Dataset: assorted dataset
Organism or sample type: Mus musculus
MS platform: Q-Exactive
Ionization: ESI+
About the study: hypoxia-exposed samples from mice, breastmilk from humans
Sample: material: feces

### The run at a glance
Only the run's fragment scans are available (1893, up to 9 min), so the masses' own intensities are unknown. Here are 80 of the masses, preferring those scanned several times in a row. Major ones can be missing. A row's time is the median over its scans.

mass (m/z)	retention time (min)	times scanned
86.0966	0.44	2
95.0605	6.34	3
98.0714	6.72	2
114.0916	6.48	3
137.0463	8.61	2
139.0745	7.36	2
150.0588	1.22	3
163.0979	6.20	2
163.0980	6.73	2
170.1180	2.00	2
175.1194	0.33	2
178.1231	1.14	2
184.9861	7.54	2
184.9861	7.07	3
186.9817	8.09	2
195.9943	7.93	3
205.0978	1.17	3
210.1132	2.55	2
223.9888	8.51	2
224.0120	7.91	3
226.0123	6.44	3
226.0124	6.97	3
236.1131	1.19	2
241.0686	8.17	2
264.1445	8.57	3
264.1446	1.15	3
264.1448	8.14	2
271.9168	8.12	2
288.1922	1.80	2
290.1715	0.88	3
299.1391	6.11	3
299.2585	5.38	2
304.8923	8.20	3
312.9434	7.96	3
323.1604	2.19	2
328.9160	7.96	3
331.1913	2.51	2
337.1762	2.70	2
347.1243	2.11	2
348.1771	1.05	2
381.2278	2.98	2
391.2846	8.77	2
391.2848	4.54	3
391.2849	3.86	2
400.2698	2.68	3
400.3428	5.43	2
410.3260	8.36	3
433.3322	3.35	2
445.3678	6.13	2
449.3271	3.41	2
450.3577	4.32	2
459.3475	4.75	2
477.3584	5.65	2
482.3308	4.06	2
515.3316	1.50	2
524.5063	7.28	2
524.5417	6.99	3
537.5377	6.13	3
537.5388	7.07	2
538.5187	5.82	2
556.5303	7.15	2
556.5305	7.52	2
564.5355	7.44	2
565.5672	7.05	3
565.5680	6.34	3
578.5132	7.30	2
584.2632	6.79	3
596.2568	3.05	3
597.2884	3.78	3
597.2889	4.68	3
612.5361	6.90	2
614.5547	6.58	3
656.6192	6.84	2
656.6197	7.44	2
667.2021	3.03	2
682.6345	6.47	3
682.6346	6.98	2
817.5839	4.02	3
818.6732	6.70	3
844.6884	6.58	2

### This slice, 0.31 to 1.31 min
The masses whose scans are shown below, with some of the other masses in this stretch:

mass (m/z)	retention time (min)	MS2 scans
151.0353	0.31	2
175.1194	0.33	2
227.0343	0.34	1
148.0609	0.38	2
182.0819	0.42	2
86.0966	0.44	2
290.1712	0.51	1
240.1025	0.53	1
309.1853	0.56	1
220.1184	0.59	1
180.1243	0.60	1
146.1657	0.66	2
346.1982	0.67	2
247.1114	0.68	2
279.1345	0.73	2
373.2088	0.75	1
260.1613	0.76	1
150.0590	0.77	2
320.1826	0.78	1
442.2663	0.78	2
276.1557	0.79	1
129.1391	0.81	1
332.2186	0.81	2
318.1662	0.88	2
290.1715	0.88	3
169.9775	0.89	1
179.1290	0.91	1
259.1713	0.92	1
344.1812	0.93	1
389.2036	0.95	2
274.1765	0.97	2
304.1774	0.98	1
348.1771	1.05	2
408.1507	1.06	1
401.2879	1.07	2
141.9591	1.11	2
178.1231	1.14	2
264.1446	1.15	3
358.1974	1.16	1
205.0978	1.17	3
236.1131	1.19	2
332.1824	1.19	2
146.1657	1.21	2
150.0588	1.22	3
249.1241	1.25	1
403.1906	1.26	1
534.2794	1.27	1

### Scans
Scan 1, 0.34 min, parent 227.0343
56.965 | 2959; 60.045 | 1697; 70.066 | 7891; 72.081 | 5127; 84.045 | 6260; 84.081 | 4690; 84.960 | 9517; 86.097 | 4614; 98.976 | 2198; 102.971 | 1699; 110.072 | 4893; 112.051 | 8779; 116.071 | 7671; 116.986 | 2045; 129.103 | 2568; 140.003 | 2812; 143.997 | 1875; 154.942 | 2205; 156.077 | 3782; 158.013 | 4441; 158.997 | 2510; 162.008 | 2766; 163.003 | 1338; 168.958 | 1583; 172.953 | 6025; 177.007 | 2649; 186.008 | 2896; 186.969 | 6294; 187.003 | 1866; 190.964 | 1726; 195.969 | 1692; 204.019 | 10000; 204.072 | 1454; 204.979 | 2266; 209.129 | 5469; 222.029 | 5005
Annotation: Reads as metal adduct ion.

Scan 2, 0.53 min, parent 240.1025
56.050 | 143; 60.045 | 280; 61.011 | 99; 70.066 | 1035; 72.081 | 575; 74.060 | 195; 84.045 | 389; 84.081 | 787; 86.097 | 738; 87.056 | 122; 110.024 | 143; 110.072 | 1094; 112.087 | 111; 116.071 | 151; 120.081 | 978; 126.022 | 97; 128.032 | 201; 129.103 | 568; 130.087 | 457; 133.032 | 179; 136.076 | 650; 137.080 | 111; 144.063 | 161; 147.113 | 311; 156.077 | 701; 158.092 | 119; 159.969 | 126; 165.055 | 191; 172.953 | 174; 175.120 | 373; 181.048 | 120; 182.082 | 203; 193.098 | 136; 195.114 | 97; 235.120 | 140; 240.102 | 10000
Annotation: By mass alone: 147.113 C6H15N2O2+, 130.087 C6H12NO2+, 129.103 C6H13N2O+, 120.081 C8H10N+, 116.071 C5H10NO2+, 112.087 C5H10N3+, 110.072 C5H8N3+, 110.024 C5H4NO2+, 87.056 C3H7N2O+, 86.097 C5H12N+, 84.081 C5H10N+, 74.060 C3H8NO+, 72.081 C4H10N+, 70.066 C4H8N+, 60.045 C2H6NO+, 56.050 C3H6N+.

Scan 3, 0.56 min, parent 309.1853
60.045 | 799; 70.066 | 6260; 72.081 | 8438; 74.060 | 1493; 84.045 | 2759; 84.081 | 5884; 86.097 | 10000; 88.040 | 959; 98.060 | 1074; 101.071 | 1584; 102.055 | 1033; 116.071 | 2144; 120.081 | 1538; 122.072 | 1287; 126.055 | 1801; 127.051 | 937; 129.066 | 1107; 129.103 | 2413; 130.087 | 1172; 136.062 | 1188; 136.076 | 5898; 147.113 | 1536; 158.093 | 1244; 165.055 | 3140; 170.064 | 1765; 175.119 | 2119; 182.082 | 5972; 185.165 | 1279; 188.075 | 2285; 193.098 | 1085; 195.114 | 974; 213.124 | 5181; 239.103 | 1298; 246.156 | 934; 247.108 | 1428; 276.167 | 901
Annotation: By mass alone: 147.113 C6H15N2O2+, 136.062 C5H6N5+, 130.087 C6H12NO2+, 129.103 C6H13N2O+, 122.072 C6H8N3+, 120.081 C8H10N+, 116.071 C5H10NO2+, 102.055 C4H8NO2+, 101.071 C4H9N2O+, 98.060 C5H8NO+, 88.040 C3H6NO2+, 86.097 C5H12N+, 84.081 C5H10N+, 84.045 C4H6NO+, 74.060 C3H8NO+, 72.081 C4H10N+, 70.066 C4H8N+, 60.045 C2H6NO+.

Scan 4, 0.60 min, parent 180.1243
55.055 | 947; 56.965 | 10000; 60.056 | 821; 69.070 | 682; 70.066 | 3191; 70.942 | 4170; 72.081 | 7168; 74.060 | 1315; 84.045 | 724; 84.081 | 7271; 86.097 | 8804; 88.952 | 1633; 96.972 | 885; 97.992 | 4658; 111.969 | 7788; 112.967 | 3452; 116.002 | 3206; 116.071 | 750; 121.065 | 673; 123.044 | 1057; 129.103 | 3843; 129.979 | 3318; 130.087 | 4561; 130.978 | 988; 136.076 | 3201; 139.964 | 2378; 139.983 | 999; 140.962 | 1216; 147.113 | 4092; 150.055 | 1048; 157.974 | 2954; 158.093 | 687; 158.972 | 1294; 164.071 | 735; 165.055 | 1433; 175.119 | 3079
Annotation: By mass alone: 129.103 C6H13N2O+, 121.065 C8H9O+, 86.097 C5H12N+, 74.060 C3H8NO+, 72.081 C4H10N+.

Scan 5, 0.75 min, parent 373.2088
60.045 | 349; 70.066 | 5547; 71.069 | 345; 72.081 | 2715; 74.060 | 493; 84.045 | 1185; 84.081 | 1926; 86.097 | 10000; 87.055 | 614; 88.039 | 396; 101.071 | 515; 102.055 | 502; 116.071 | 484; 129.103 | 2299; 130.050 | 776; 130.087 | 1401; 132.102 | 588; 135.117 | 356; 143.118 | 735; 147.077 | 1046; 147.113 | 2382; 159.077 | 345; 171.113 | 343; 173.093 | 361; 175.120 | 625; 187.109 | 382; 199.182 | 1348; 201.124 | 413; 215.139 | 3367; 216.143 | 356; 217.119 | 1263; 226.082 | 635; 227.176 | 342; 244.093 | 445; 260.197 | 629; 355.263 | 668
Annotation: Ion C16H29N4O6+, likely [M+H]+ of C16H28N4O6; structure open.
Peaks:
- 70.066 C4H8N+
- 72.081 C4H10N+
- 74.060 C3H8NO+
- 84.045 C4H6NO+
- 84.081 C5H10N+
- 86.097 C5H12N+
- 87.055 C3H7N2O+
- 101.071 C4H9N2O+
- 102.055 C4H8NO2+
- 116.071 C5H10NO2+
- 129.103 C6H13N2O+
- 130.050 C5H8NO3+
- 130.087 C6H12NO2+
- 132.102 C6H14NO2+
- 143.118 C7H15N2O+
- 147.077 C5H11N2O3+
- 147.113 C6H15N2O2+
- 175.120 C6H15N4O2+ loss of C10H14O4
- 199.182 C11H23N2O+ loss of C5H6N2O5
- 201.124 C9H17N2O3+ loss of C7H12N2O3
- 215.139 C10H19N2O3+ loss of C6H10N2O3
- 217.119 C9H17N2O4+ loss of C7H12N2O2
- 226.082 C9H12N3O4+ loss of C7H17NO2
- 244.093 C9H14N3O5+ loss of C7H15NO
- 260.197 C12H26N3O3+ loss of C4H3NO3

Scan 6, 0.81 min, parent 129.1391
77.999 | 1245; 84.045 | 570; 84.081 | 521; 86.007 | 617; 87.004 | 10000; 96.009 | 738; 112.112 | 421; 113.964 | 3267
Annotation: Best ion formula, uncertain: C7H17N2+. Some main peaks are unassigned, so the spectrum may be mixed.

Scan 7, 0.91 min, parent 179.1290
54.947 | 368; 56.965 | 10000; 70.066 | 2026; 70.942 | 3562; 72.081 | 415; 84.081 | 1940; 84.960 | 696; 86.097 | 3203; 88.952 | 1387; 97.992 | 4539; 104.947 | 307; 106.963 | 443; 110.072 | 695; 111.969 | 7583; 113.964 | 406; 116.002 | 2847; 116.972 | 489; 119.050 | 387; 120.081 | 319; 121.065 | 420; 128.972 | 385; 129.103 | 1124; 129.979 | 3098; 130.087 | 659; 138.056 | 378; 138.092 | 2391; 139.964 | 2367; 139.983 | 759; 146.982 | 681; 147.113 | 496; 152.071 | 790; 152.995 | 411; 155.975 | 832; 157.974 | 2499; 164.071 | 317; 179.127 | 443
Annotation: Best ion formula, uncertain: C9H15N4+. This spectrum alone may not be enough to confirm it. Some main peaks are unassigned, so the spectrum may be mixed.

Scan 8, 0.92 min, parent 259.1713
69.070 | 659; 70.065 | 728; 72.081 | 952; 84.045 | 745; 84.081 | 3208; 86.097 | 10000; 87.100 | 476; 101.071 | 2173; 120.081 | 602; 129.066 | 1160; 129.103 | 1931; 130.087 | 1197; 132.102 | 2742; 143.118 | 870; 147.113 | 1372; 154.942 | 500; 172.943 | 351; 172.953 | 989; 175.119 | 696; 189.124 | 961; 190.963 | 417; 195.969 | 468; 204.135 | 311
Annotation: By mass alone: 69.070 C5H9+.

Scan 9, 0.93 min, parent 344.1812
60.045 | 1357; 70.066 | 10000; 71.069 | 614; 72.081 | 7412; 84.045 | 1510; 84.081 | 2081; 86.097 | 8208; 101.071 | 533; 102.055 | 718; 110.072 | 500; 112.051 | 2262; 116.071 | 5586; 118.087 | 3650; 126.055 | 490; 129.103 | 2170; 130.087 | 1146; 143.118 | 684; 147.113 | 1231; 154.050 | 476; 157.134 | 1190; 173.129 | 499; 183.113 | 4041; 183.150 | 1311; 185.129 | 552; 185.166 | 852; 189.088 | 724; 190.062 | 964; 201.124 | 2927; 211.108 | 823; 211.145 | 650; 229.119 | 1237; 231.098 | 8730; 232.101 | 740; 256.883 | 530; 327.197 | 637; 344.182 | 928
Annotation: Ion C15H26N3O6+, likely [M+H]+ of C15H25N3O6; structure open.
Peaks:
- 60.045 C2H6NO+
- 70.066 C4H8N+
- 72.081 C4H10N+
- 84.045 C4H6NO+
- 84.081 C5H10N+
- 86.097 C5H12N+
- 101.071 C4H9N2O+
- 102.055 C4H8NO2+
- 110.072 C5H8N3+
- 112.051 C4H6N3O+
- 116.071 C5H10NO2+
- 118.087 C5H12NO2+
- 126.055 C6H8NO2+
- 129.103 C6H13N2O+
- 130.087 C6H12NO2+
- 143.118 C7H15N2O+
- 147.113 C6H15N2O2+ loss of C9H11NO4
- 154.050 C7H8NO3+ loss of C8H18N2O3
- 157.134 C8H17N2O+ loss of C7H9NO5
- 173.129 C8H17N2O2+ loss of C7H9NO4
- 183.113 C9H15N2O2+ loss of C6H11NO4
- 183.150 C10H19N2O+ loss of C5H7NO5
- 185.129 C9H17N2O2+ loss of C6H9NO4
- 185.166 C10H21N2O+ loss of C5H5NO5
- 189.088 C7H13N2O4+ loss of C8H13NO2
- 201.124 C9H17N2O3+ loss of C6H9NO3
- 211.108 C10H15N2O3+ loss of C5H11NO3
- 211.145 C11H19N2O2+ loss of C4H7NO4
- 229.119 C10H17N2O4+ loss of C5H9NO2
- 231.098 C9H15N2O5+ loss of C6H11NO
- 344.182 precursor

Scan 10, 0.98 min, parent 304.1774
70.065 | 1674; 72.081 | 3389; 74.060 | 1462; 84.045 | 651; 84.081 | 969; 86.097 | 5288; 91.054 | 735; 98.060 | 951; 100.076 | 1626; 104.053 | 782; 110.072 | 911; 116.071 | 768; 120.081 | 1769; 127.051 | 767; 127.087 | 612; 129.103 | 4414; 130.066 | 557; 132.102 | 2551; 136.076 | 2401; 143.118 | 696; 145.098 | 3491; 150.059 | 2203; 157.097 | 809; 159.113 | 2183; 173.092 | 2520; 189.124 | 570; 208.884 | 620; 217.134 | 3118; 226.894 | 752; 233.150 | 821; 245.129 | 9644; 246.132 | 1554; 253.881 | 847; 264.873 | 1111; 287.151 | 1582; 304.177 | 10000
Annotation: Best ion formula, uncertain: C15H22N5O2+.
Peaks:
- 70.065 C4H8N+
- 72.081 C4H10N+
- 74.060 C3H8NO+
- 84.045 C4H6NO+
- 84.081 C5H10N+
- 86.097 C5H12N+
- 91.054 C7H7+
- 98.060 C5H8NO+
- 100.076 C5H10NO+
- 110.072 C5H8N3+ loss of C10H14N2O2
- 116.071 C5H10NO2+ loss of C10H12N4
- 120.081 C8H10N+ loss of C7H12N4O2
- 127.051 C5H7N2O2+ loss of C10H15N3
- 127.087 C6H11N2O+ loss of C9H11N3O
- 129.103 C6H13N2O+ loss of C9H9N3O
- 130.066 C9H8N+ loss of C6H14N4O2
- 132.102 C6H14NO2+ loss of C9H8N4
- 136.076 C8H10NO+ loss of C7H12N4O
- 143.118 C7H15N2O+ loss of C8H7N3O
- 145.098 C6H13N2O2+ loss of C9H9N3
- 157.097 C7H13N2O2+ loss of C8H9N3
- 159.113 C7H15N2O2+ loss of C8H7N3
- 217.134 C13H17N2O+ loss of C2H5N3O
- 245.129 C14H17N2O2+ loss of CH5N3
- 287.151 C15H19N4O2+ loss of NH3
- 304.177 precursor

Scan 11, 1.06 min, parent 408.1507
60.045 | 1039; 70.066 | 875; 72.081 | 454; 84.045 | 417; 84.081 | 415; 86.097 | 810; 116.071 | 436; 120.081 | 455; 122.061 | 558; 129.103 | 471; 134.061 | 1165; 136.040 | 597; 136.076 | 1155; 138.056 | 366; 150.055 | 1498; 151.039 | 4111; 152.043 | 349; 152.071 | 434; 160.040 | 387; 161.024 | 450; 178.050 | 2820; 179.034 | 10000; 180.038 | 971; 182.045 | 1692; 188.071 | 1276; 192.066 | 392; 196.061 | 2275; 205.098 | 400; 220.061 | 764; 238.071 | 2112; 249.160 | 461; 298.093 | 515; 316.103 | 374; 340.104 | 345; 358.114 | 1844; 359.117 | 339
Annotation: Ion C16H26NO11+, likely [M+H]+ of C16H25NO11; structure open. Class: Organooxygen compounds.
Peaks:
- 60.045 C2H6NO+
- 70.066 C4H8N+
- 72.081 C4H10N+
- 84.045 C4H6NO+
- 84.081 C5H10N+
- 86.097 C5H12N+
- 116.071 C5H10NO2+
- 120.081 C8H10N+
- 122.061 C7H8NO+
- 134.061 C8H8NO+
- 136.040 C7H6NO2+
- 136.076 C8H10NO+
- 150.055 C8H8NO2+
- 151.039 C8H7O3+
- 152.071 C8H10NO2+
- 161.024 C9H5O3+
- 178.050 C9H8NO3+
- 179.034 C9H7O4+
- 182.045 C8H8NO4+
- 188.071 C11H10NO2+
- 196.061 C9H10NO4+
- 220.061 C11H10NO4+
- 298.093 C13H16NO7+
- 358.114 C15H20NO9+
Ranked candidates for C16H25NO11 [M+H]+:
- 8% COC1(C(=O)O)CC(O)C(NC(C)=O)C(C(OC(C)=O)C(O)COC(C)=O)O1 (in silico)
- 4% COC1(C(=O)O)CC(OC(C)=O)C(NC(C)=O)C(C(O)C(O)COC(C)=O)O1
- 88% none of these

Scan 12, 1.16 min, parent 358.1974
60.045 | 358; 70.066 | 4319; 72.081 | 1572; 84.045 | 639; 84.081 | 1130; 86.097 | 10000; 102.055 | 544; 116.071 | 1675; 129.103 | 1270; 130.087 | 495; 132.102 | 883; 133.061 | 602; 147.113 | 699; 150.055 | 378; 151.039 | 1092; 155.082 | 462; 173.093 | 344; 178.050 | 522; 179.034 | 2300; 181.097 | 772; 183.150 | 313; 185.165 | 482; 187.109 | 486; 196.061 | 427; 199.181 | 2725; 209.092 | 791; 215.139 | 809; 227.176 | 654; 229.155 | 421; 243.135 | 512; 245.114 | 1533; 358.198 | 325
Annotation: Ion C16H28N3O6+, likely [M+H]+ of C16H27N3O6; structure open. Class: Carboxylic acids and derivatives.
Peaks:
- 70.066 C4H8N+
- 72.081 C4H10N+
- 84.045 C4H6NO+
- 84.081 C5H10N+
- 86.097 C5H12N+
- 102.055 C4H8NO2+
- 116.071 C5H10NO2+
- 129.103 C6H13N2O+
- 130.087 C6H12NO2+
- 132.102 C6H14NO2+
- 133.061 C4H9N2O3+
- 147.113 C6H15N2O2+
- 151.039 C8H7O3+
- 155.082 C7H11N2O2+
- 178.050 C9H8NO3+
- 179.034 C9H7O4+
- 181.097 C9H13N2O2+ loss of C7H15NO4
- 185.165 C10H21N2O+ loss of C6H7NO5
- 187.109 C8H15N2O3+ loss of C8H13NO3
- 196.061 C9H10NO4+ loss of C7H18N2O2
- 199.181 C11H23N2O+ loss of C5H5NO5
- 209.092 C10H13N2O3+ loss of C6H15NO3
- 215.139 C10H19N2O3+ loss of C6H9NO3
- 227.176 C12H23N2O2+ loss of C4H5NO4
- 229.155 C11H21N2O3+ loss of C5H7NO3
- 243.135 C11H19N2O4+ loss of C5H9NO2
- 245.114 C10H17N2O5+ loss of C6H11NO
- 358.198 precursor
Ranked candidates for C16H27N3O6 [M+H]+:
- 12% Pro-Glu-Ile, CCC(C)C(NC(=O)C(CCC(=O)O)NC(=O)C1CCCN1)C(=O)O
- 3% Glu-Ile-Pro, CCC(C)C(NC(=O)C(N)CCC(=O)O)C(=O)N1CCCC1C(=O)O
- 85% none of these

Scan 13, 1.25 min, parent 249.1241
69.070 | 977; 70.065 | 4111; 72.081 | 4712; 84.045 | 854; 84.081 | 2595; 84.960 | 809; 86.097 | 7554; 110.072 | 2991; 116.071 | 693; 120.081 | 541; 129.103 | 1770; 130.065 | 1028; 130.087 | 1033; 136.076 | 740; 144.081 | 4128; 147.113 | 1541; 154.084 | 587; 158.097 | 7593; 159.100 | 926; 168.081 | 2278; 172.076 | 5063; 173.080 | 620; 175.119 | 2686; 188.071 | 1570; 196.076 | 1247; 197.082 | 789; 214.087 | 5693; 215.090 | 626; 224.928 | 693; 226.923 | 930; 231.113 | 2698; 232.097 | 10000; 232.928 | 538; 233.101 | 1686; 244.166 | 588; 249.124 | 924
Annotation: Composition C13H17N2O3+; not identified further.
Peaks:
- 69.070 C5H9+ loss of C8H8N2O3
- 70.065 C4H8N+ loss of C9H9NO3
- 72.081 C4H10N+ loss of C9H7NO3
- 84.045 C4H6NO+ loss of C9H11NO2
- 84.081 C5H10N+ loss of C8H7NO3
- 86.097 C5H12N+ loss of C8H5NO3
- 116.071 C5H10NO2+ loss of C8H7NO
- 120.081 C8H10N+ loss of C5H7NO3
- 129.103 C6H13N2O+ loss of C7H4O2
- 130.065 C9H8N+ loss of C4H9NO3
- 130.087 C6H12NO2+ loss of C7H5NO
- 136.076 C8H10NO+ loss of C5H7NO2
- 144.081 C10H10N+ loss of C3H7NO3
- 158.097 C11H12N+ loss of C2H5NO3
- 168.081 C12H10N+
- 172.076 C11H10NO+ loss of C2H7NO2
- 188.071 C11H10NO2+ loss of C2H7NO
- 196.076 C13H10NO+ loss of 2 H2O + NH3
- 214.087 C13H12NO2+ loss of H2O + NH3
- 231.113 C13H15N2O2+ loss of H2O
- 232.097 C13H14NO3+ loss of NH3
- 249.124 precursor
Ranked candidates for C13H16N2O3 [M+H]+:
- 20% 2-amino-3-[2-(2-hydroxyethyl)-1H-indol-3-yl]propanoic acid, NC(Cc1c(CCO)[nH]c2ccccc12)C(=O)O
- 80% none of these

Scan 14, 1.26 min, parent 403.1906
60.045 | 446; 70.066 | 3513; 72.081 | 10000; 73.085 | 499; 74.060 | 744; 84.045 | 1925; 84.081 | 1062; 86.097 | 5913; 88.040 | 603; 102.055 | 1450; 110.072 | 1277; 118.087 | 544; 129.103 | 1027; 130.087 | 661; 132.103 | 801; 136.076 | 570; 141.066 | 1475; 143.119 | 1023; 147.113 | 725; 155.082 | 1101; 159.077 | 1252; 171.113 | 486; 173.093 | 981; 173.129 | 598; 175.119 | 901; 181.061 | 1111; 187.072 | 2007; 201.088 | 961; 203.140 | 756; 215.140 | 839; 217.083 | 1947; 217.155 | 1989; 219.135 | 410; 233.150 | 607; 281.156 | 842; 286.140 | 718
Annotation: By mass alone: 173.129 C8H17N2O2+, 173.093 C7H13N2O3+, 159.077 C6H11N2O3+, 155.082 C7H11N2O2+, 147.113 C6H15N2O2+, 143.119 C7H15N2O+, 141.066 C6H9N2O2+, 136.076 C8H10NO+, 132.103 C6H14NO2+, 130.087 C6H12NO2+, 129.103 C6H13N2O+, 118.087 C5H12NO2+, 110.072 C5H8N3+, 102.055 C4H8NO2+, 88.040 C3H6NO2+, 86.097 C5H12N+, 84.081 C5H10N+, 84.045 C4H6NO+, 74.060 C3H8NO+, 72.081 C4H10N+, 70.066 C4H8N+.

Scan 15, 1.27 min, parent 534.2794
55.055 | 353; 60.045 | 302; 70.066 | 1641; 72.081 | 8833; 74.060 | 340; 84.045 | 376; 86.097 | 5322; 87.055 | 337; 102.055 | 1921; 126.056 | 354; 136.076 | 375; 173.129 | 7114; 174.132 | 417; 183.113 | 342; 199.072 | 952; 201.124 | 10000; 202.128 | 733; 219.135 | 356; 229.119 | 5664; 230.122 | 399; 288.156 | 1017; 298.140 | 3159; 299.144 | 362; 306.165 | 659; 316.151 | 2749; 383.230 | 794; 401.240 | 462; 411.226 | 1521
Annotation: Ion C22H40N5O10+, likely [M+H]+ of C22H39N5O10; structure open.
Peaks:
- 70.066 C4H8N+
- 72.081 C4H10N+
- 86.097 C5H12N+
- 102.055 C4H8NO2+
- 173.129 C8H17N2O2+
- 199.072 C8H11N2O4+
- 201.124 C9H17N2O3+
- 229.119 C10H17N2O4+
- 288.156 C12H22N3O5+
- 298.140 C13H20N3O5+
- 316.151 C13H22N3O6+
- 411.226 C19H31N4O6+ loss of C3H9NO4
Ranked candidates for C22H39N5O10 [M+H]+:
- 6% CC(C)CC(NC(=O)C(CO)NC(=O)C(CCC(=O)O)NC(=O)C(N)C(C)C)C(=O)NC(CO)C(=O)O (in silico)
- 4% CCC(C)C(NC(=O)C(CO)NC(=O)C(CCC(=O)O)NC(=O)C(N)C(C)C)C(=O)NC(CO)C(=O)O (in silico)
- 90% none of these

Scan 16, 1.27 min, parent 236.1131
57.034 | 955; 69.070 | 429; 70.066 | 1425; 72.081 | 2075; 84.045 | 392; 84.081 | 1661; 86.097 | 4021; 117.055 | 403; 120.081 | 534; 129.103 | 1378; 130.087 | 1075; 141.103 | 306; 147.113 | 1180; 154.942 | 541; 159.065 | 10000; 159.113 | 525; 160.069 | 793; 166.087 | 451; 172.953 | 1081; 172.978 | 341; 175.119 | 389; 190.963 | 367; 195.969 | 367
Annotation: Composition C9H18NO6+; not identified further.
Peaks:
- 57.034 C3H5O+ loss of C6H13NO5
- 69.070 C5H9+ loss of C4H9NO6
- 117.055 C5H9O3+ loss of C4H9NO3
- 159.065 C7H11O4+ loss of C2H7NO2

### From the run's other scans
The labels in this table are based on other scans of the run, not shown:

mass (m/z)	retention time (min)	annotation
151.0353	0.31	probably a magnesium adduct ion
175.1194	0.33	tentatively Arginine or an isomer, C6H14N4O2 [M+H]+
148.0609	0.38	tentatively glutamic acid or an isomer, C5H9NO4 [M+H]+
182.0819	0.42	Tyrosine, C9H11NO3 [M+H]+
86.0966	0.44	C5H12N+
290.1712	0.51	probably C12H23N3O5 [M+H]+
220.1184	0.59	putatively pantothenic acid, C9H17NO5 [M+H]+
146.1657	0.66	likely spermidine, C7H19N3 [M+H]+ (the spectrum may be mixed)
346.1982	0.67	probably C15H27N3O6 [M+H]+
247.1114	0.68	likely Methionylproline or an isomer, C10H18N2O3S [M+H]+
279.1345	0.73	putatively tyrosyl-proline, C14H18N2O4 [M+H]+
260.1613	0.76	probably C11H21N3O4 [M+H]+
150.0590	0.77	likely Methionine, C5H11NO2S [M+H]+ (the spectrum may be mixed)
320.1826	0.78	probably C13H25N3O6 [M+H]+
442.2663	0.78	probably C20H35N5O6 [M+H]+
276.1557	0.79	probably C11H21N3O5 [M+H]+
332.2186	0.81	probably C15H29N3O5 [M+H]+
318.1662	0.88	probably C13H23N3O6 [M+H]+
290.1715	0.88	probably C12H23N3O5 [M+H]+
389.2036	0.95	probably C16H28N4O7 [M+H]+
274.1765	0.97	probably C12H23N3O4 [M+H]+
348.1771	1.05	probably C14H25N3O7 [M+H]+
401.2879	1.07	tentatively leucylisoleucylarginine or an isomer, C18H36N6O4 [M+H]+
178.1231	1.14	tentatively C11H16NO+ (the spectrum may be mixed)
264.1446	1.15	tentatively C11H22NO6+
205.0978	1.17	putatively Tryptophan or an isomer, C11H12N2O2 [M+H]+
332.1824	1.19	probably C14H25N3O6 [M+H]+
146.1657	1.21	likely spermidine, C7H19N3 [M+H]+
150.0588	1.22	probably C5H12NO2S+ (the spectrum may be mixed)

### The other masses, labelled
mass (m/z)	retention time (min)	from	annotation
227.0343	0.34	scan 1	probably a metal adduct ion
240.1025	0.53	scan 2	unknown
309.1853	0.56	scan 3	unknown
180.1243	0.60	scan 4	unknown
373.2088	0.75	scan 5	probably C16H28N4O6 [M+H]+
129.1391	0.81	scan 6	tentatively C7H17N2+ (the spectrum may be mixed)
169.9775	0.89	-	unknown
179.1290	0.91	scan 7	tentatively C9H15N4+ (the spectrum may be mixed)
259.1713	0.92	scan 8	unknown
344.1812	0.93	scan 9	probably C15H25N3O6 [M+H]+
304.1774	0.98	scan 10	tentatively C15H22N5O2+
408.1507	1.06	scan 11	probably C16H25NO11 [M+H]+
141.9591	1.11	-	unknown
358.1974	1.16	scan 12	probably C16H27N3O6 [M+H]+
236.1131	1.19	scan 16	C9H18NO6+
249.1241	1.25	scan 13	C13H17N2O3+
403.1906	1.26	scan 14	unknown
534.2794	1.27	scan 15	probably C22H39N5O10 [M+H]+